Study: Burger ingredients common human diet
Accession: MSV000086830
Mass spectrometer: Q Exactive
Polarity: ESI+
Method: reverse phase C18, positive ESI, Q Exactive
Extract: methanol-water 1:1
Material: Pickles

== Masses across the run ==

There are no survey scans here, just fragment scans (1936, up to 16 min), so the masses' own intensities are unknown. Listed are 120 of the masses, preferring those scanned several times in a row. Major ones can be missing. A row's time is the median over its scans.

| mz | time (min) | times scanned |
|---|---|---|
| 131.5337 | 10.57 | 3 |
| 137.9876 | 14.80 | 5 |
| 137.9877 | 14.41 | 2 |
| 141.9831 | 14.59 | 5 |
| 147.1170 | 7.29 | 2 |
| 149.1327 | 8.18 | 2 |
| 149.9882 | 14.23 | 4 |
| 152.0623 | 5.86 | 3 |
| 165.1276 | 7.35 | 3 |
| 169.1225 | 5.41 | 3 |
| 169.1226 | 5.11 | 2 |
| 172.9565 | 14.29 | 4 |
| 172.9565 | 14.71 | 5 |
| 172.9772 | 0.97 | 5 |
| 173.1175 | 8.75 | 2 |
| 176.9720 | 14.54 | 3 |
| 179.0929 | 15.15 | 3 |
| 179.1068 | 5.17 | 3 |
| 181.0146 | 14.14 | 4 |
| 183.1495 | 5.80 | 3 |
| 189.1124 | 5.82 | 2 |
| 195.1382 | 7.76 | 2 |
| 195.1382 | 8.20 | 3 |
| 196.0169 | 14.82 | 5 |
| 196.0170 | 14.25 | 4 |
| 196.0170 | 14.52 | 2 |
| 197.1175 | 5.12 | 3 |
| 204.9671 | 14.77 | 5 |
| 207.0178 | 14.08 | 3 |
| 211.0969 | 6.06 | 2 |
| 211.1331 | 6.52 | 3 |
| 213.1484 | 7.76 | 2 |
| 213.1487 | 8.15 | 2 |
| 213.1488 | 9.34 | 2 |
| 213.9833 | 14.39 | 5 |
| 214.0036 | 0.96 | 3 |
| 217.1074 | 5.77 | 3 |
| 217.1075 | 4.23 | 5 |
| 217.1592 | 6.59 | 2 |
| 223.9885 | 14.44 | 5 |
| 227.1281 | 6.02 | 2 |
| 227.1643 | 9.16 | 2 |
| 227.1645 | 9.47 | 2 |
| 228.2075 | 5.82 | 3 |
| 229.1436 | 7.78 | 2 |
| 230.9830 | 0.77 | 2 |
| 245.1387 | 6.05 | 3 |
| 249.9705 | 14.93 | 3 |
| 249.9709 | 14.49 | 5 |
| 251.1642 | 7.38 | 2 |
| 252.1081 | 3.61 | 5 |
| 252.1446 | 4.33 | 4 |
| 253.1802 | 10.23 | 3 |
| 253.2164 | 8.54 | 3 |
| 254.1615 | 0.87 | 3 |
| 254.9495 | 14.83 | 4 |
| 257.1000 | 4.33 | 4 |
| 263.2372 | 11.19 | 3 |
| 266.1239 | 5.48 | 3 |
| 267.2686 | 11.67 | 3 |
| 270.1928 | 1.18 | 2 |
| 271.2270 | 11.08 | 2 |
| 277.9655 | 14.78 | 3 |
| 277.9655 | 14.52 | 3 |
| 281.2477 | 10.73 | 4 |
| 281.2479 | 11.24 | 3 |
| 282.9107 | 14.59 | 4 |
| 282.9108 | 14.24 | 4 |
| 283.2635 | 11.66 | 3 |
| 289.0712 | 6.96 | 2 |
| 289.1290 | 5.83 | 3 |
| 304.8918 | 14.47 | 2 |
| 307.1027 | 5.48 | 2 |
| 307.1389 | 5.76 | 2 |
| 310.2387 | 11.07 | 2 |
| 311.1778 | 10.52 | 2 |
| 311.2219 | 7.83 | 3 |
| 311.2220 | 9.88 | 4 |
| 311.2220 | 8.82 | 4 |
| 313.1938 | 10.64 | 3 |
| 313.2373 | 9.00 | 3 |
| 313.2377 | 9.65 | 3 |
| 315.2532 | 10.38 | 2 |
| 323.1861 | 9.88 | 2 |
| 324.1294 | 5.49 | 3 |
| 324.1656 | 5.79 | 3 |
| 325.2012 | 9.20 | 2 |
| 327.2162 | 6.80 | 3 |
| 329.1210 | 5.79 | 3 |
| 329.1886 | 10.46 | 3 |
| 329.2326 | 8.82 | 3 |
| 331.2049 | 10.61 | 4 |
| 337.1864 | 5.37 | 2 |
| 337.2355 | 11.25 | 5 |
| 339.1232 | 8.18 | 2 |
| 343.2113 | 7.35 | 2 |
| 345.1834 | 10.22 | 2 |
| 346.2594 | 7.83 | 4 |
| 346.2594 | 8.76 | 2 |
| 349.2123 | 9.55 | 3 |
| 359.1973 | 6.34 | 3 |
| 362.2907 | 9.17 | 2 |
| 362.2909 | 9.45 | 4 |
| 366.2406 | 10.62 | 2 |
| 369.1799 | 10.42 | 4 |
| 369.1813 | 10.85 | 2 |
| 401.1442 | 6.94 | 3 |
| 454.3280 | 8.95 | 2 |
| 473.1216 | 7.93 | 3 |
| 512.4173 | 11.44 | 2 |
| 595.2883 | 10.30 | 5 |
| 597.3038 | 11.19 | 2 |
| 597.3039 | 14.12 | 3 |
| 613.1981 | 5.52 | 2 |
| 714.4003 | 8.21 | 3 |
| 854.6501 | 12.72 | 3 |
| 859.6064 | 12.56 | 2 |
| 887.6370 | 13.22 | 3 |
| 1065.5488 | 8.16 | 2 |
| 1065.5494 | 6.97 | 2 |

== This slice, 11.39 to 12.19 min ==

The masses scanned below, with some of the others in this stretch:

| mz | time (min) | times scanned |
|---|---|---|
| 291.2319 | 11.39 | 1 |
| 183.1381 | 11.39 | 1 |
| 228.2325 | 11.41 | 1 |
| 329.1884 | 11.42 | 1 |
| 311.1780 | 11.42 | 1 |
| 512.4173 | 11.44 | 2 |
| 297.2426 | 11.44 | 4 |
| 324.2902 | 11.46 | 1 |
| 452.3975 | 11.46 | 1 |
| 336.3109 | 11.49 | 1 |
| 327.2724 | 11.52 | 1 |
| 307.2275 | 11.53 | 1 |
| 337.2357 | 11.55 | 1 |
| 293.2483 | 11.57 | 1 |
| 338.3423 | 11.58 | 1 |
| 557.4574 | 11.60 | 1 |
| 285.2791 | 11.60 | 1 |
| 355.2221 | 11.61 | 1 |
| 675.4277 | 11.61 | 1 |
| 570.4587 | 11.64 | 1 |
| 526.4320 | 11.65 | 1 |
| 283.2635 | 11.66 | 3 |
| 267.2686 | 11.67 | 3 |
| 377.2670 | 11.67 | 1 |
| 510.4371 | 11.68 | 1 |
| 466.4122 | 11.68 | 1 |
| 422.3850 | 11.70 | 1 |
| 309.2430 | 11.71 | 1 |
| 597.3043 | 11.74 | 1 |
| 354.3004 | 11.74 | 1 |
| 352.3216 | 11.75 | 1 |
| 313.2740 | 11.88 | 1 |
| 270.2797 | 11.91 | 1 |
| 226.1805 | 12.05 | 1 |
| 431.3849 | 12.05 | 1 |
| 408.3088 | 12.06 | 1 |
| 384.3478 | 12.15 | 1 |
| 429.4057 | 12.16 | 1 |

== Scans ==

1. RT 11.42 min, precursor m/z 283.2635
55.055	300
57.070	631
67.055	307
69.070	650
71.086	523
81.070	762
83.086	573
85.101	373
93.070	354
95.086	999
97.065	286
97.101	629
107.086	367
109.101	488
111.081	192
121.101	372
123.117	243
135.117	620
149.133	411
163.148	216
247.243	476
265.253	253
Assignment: The ion is C18H35O2+. (p = 1.00).
Peaks:
55.055 C4H7+
57.070 C4H9+
67.055 C5H7+
69.070 C5H9+
71.086 C5H11+
81.070 C6H9+
83.086 C6H11+
85.101 C6H13+
93.070 C7H9+
95.086 C7H11+
97.065 C6H9O+
97.101 C7H13+
107.086 C8H11+
109.101 C8H13+
111.081 C7H11O+
123.117 C9H15+
135.117 C10H15+
149.133 C11H17+
247.243 C18H31+
265.253 C18H33O+

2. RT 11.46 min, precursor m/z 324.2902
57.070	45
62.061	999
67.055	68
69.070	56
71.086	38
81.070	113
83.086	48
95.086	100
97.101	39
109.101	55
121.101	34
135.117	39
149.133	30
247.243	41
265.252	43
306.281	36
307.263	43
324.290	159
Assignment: Lipid NAE 18:2 (C20H37NO2, [M+H]+); chains and positions are not fixed. (p = 0.97).
Peaks:
57.070 C4H9+
62.061 C2H8NO+
67.055 C5H7+
69.070 C5H9+
81.070 C6H9+
83.086 C6H11+
95.086 C7H11+
109.101 C8H13+
247.243 C18H31+
265.252 C18H33O+
307.263 C20H35O2+
324.290 C20H38NO2+ precursor

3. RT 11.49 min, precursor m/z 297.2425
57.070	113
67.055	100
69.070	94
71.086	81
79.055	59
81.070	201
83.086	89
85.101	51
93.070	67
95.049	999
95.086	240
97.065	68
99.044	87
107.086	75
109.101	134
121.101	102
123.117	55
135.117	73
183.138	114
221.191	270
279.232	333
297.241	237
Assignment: Level 3: related to FA 18:1, with +O -H2 (+13.9793 Da). 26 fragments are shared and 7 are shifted. Likely C18H32O3, observed as [M+H]+. Treat the relationship as a lead only.
Peaks:
57.070 C4H9+
67.055 C5H7+
69.070 C5H9+
71.086 C5H11+
79.055 C6H7+
81.070 C6H9+
83.086 C6H11+
85.101 C6H13+
93.070 C7H9+
95.049 C6H7O+
95.086 C7H11+
97.065 C6H9O+
99.044 C5H7O2+
107.086 C8H11+
109.101 C8H13+
123.117 C9H15+
135.117 C10H15+
279.232 C18H31O2+
297.241 C18H33O3+ precursor

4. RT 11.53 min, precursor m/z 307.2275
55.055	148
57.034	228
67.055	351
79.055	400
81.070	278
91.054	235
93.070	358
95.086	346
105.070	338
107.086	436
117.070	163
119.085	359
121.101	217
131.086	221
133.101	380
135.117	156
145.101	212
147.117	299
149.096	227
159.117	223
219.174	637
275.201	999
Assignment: The ion is C19H31O3+. (p = 1.00).
Peaks:
55.055 C4H7+
57.034 C3H5O+
67.055 C5H7+
79.055 C6H7+
81.070 C6H9+
91.054 C7H7+
93.070 C7H9+
95.086 C7H11+
105.070 C8H9+
107.086 C8H11+
117.070 C9H9+
119.085 C9H11+
131.086 C10H11+
135.117 C10H15+
145.101 C11H13+
147.117 C11H15+
149.096 C10H13O+
159.117 C12H15+
219.174 C15H23O+
275.201 C18H27O2+

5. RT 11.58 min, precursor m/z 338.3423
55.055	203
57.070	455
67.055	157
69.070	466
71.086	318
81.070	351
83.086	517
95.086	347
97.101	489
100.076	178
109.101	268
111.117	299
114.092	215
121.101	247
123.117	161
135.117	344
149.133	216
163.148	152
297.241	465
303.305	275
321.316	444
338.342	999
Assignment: Lipid FA 22:1 amide (C22H43NO, [M+H]+), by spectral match.
Peaks:
55.055 C4H7+
57.070 C4H9+
67.055 C5H7+
69.070 C5H9+
71.086 C5H11+
81.070 C6H9+
83.086 C6H11+
95.086 C7H11+
97.101 C7H13+
100.076 C5H10NO+
109.101 C8H13+
111.117 C8H15+
114.092 C6H12NO+
123.117 C9H15+
135.117 C10H15+
149.133 C11H17+
163.148 C12H19+
303.305 C22H39+
321.316 C22H41O+
338.342 C22H44NO+ precursor

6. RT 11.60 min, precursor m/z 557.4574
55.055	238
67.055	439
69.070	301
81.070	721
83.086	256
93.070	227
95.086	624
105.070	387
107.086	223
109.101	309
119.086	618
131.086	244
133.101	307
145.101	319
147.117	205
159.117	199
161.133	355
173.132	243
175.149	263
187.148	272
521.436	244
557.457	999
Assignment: The ion is C36H61O4+. (p = 1.00).
Peaks:
55.055 C4H7+
67.055 C5H7+
69.070 C5H9+
81.070 C6H9+
83.086 C6H11+
93.070 C7H9+
95.086 C7H11+
105.070 C8H9+
107.086 C8H11+
109.101 C8H13+
119.086 C9H11+
131.086 C10H11+
145.101 C11H13+
147.117 C11H15+
159.117 C12H15+
161.133 C12H17+
173.132 C13H17+
175.149 C13H19+
187.148 C14H19+
521.436 C36H57O2+
557.457 C36H61O4+ precursor

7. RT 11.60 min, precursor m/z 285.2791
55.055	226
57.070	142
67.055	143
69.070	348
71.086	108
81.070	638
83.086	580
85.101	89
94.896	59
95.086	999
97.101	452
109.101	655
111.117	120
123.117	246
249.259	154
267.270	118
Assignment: The ion is C18H37O2+. (p = 1.00). Likely class: Fatty Acyls.
Peaks:
55.055 C4H7+
57.070 C4H9+
67.055 C5H7+
69.070 C5H9+
71.086 C5H11+
81.070 C6H9+
83.086 C6H11+
85.101 C6H13+
95.086 C7H11+
97.101 C7H13+
109.101 C8H13+
111.117 C8H15+
123.117 C9H15+
249.259 C18H33+
267.270 C18H35O+

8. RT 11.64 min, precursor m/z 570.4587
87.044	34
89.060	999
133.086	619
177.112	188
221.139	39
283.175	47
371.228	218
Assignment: Ion C29H64NO9+, likely [M+NH4]+ of C29H60O9; structure open. (p = 0.96).
Ranked candidates for C29H60O9 [M+NH4]+:
0.26 CCCCCCCCCCCC(C)OCCOCCOCCOCCOCCOCCOCCOCCO
0.14 CCCCCCCCCCCCCOCCOCCOCCOCCOCCOCCOCCOCCO
0.04 CCCCCCCCCCC(CC)OCCOCCOCCOCCOCCOCCOCCOCCO (in silico)
0.03 CCCCCCC(CCCCCC)OCCOCCOCCOCCOCCOCCOCCOCCO (in silico)
0.53 none of these
Peaks:
89.060 C4H9O2+
177.112 C8H17O4+
283.175 C12H27O7+
371.228 C16H35O9+

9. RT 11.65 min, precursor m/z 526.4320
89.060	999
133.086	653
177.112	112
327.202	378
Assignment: Ion C27H60NO8+, likely [M+NH4]+ of C27H56O8; structure open. (p = 0.99). Likely class: Organooxygen compounds.
Ranked candidates for C27H56O8 [M+NH4]+:
0.19 CCCCCCCCCCCCCOCCOCCOCCOCCOCCOCCOCCO
0.10 CCCCCCCCCCCC(C)OCCOCCOCCOCCOCCOCCOCCO (in silico)
0.71 none of these
Peaks:
327.202 C14H31O8+

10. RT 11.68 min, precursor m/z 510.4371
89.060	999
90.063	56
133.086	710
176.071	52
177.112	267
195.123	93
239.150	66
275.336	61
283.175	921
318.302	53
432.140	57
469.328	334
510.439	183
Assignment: Ion C27H60NO7+, likely [M+NH4]+ of C27H56O7; structure open. (p = 0.95).
Ranked candidates for C27H56O7 [M+NH4]+:
0.36 CCCCCCCCCCCCCCCOCCOCCOCCOCCOCCOCCO
0.07 CCCCCCCCCCCCCC(C)OCCOCCOCCOCCOCCOCCO (in silico)
0.57 none of these
Peaks:
195.123 C8H19O5+
239.150 C10H23O6+
283.175 C12H27O7+
510.439 C27H60NO7+ precursor

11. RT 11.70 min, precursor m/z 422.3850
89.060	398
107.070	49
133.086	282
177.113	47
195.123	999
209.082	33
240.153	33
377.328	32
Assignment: Ion C23H52NO5+, likely [M+NH4]+ of C23H48O5; structure open. (p = 0.93).
Ranked candidates for C23H48O5 [M+NH4]+:
0.48 2-[2-[2-(2-pentadecoxyethoxy)ethoxy]ethoxy]ethanol, CCCCCCCCCCCCCCCOCCOCCOCCOCCO
0.52 none of these
Peaks:
107.070 C4H11O3+
195.123 C8H19O5+

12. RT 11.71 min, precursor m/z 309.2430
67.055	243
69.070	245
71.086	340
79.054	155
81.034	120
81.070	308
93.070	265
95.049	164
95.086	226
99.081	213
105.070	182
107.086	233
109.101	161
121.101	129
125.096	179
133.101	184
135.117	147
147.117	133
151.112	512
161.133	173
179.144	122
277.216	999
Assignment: The ion is C19H33O3+. (p = 1.00).
Peaks:
67.055 C5H7+
69.070 C5H9+
71.086 C5H11+
79.054 C6H7+
81.034 C5H5O+
81.070 C6H9+
93.070 C7H9+
95.049 C6H7O+
95.086 C7H11+
99.081 C6H11O+
105.070 C8H9+
107.086 C8H11+
109.101 C8H13+
125.096 C8H13O+
135.117 C10H15+
147.117 C11H15+
151.112 C10H15O+
161.133 C12H17+
179.144 C12H19O+
277.216 C18H29O2+

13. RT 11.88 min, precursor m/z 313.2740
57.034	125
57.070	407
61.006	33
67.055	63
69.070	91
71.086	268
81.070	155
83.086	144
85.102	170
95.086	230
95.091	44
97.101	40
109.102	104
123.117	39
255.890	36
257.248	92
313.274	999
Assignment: The ion is C19H37O3+. (p = 1.00).
Peaks:
57.034 C3H5O+
57.070 C4H9+
67.055 C5H7+
69.070 C5H9+
71.086 C5H11+
81.070 C6H9+
83.086 C6H11+
85.102 C6H13+
95.086 C7H11+
97.101 C7H13+
109.102 C8H13+
123.117 C9H15+
257.248 C16H33O2+
313.274 C19H37O3+ precursor

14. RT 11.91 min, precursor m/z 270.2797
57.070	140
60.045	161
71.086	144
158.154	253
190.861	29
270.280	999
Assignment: Ion C17H36NO+, likely [M+H]+ of C17H35NO; structure open. (p = 0.90).
Ranked candidates for C17H35NO [M+H]+:
0.12 7-methyl-N-octyloctanamide, CCCCCCCCNC(=O)CCCCCC(C)C
0.05 Capsi-amide, CC(=O)NCCCCCCCCCCCCC(C)C
0.04 2-ethyl-N-octylheptanamide, CCCCCCCCNC(=O)C(CC)CCCCC
0.79 none of these
Peaks:
57.070 C4H9+
60.045 C2H6NO+
71.086 C5H11+
158.154 C9H20NO+
270.280 C17H36NO+ precursor

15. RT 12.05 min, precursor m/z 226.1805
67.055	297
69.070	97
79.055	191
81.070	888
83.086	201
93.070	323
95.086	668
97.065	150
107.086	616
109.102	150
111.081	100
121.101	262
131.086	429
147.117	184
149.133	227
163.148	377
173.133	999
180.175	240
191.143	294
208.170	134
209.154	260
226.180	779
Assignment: The ion is C13H24NO2+. (p = 1.00).
Peaks:
67.055 C5H7+
69.070 C5H9+
79.055 C6H7+
81.070 C6H9+
83.086 C6H11+
93.070 C7H9+
95.086 C7H11+
97.065 C6H9O+
107.086 C8H11+
109.102 C8H13+
111.081 C7H11O+
131.086 C10H11+
147.117 C11H15+
149.133 C11H17+
163.148 C12H19+
173.133 C13H17+
180.175 C12H22N+
191.143 C13H19O+
208.170 C13H22NO+
209.154 C13H21O2+
226.180 C13H24NO2+ precursor

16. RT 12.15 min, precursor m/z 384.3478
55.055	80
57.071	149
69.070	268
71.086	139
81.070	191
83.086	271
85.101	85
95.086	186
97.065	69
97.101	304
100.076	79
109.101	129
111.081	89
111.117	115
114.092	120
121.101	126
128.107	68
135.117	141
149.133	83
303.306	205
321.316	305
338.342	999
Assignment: Ion C23H46NO3+, likely [M+H]+ of C23H45NO3; structure open. (p = 0.95).
Ranked candidates for C23H45NO3 [M+H]+:
0.14 23-amino-23-oxotricosanoic acid, NC(=O)CCCCCCCCCCCCCCCCCCCCCC(=O)O
0.86 none of these
Peaks:
55.055 C4H7+
57.071 C4H9+
69.070 C5H9+
71.086 C5H11+
81.070 C6H9+
83.086 C6H11+
85.101 C6H13+
95.086 C7H11+
97.065 C6H9O+
97.101 C7H13+
100.076 C5H10NO+
109.101 C8H13+
111.081 C7H11O+
111.117 C8H15+
114.092 C6H12NO+
128.107 C7H14NO+
135.117 C10H15+
149.133 C11H17+
303.306 C22H39+
321.316 C22H41O+
338.342 C22H44NO+

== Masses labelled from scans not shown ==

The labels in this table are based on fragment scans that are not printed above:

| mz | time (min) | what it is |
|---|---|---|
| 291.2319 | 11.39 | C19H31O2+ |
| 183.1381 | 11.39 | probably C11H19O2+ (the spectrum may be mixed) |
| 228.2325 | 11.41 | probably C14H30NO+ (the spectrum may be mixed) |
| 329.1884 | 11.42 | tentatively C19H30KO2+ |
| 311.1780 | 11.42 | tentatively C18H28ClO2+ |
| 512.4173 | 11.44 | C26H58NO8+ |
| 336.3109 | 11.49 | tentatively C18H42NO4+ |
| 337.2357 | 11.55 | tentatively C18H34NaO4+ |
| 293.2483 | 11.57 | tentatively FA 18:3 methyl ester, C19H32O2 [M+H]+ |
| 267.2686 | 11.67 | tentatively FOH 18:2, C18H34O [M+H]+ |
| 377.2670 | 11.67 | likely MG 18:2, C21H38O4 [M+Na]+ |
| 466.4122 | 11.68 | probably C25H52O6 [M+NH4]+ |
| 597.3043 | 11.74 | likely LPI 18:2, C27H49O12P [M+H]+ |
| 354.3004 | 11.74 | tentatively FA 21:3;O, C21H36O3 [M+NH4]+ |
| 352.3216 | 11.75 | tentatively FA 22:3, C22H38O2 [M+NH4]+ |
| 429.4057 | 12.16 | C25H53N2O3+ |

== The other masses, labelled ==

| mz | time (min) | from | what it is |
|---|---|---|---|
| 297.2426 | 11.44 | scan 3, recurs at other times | probably C18H32O3 [M+H]+ (perhaps background, or a peak's tail) |
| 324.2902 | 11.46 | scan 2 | NAE 18:2, C20H37NO2 [M+H]+ |
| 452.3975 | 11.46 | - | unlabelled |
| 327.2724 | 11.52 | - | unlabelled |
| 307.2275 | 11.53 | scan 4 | C19H31O3+ |
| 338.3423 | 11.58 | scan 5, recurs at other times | putatively FA 22:1 amide, C22H43NO [M+H]+, usually a lab contaminant (perhaps background, or a peak's tail) |
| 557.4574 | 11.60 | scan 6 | C36H61O4+ |
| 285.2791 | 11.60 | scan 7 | C18H37O2+ |
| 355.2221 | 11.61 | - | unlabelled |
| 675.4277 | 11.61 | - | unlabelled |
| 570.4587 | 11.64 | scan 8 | probably C29H60O9 [M+NH4]+ |
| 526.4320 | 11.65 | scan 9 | probably C27H56O8 [M+NH4]+ |
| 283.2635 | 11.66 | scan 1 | C18H35O2+ |
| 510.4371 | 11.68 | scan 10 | probably C27H56O7 [M+NH4]+ |
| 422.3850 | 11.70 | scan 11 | probably C23H48O5 [M+NH4]+ |
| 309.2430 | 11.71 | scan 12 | C19H33O3+ |
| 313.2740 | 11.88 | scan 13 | C19H37O3+ |
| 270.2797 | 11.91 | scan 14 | probably C17H35NO [M+H]+ |
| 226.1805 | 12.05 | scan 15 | C13H24NO2+ |
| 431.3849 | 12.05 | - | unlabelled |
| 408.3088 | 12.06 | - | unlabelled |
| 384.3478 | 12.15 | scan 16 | probably C23H45NO3 [M+H]+ |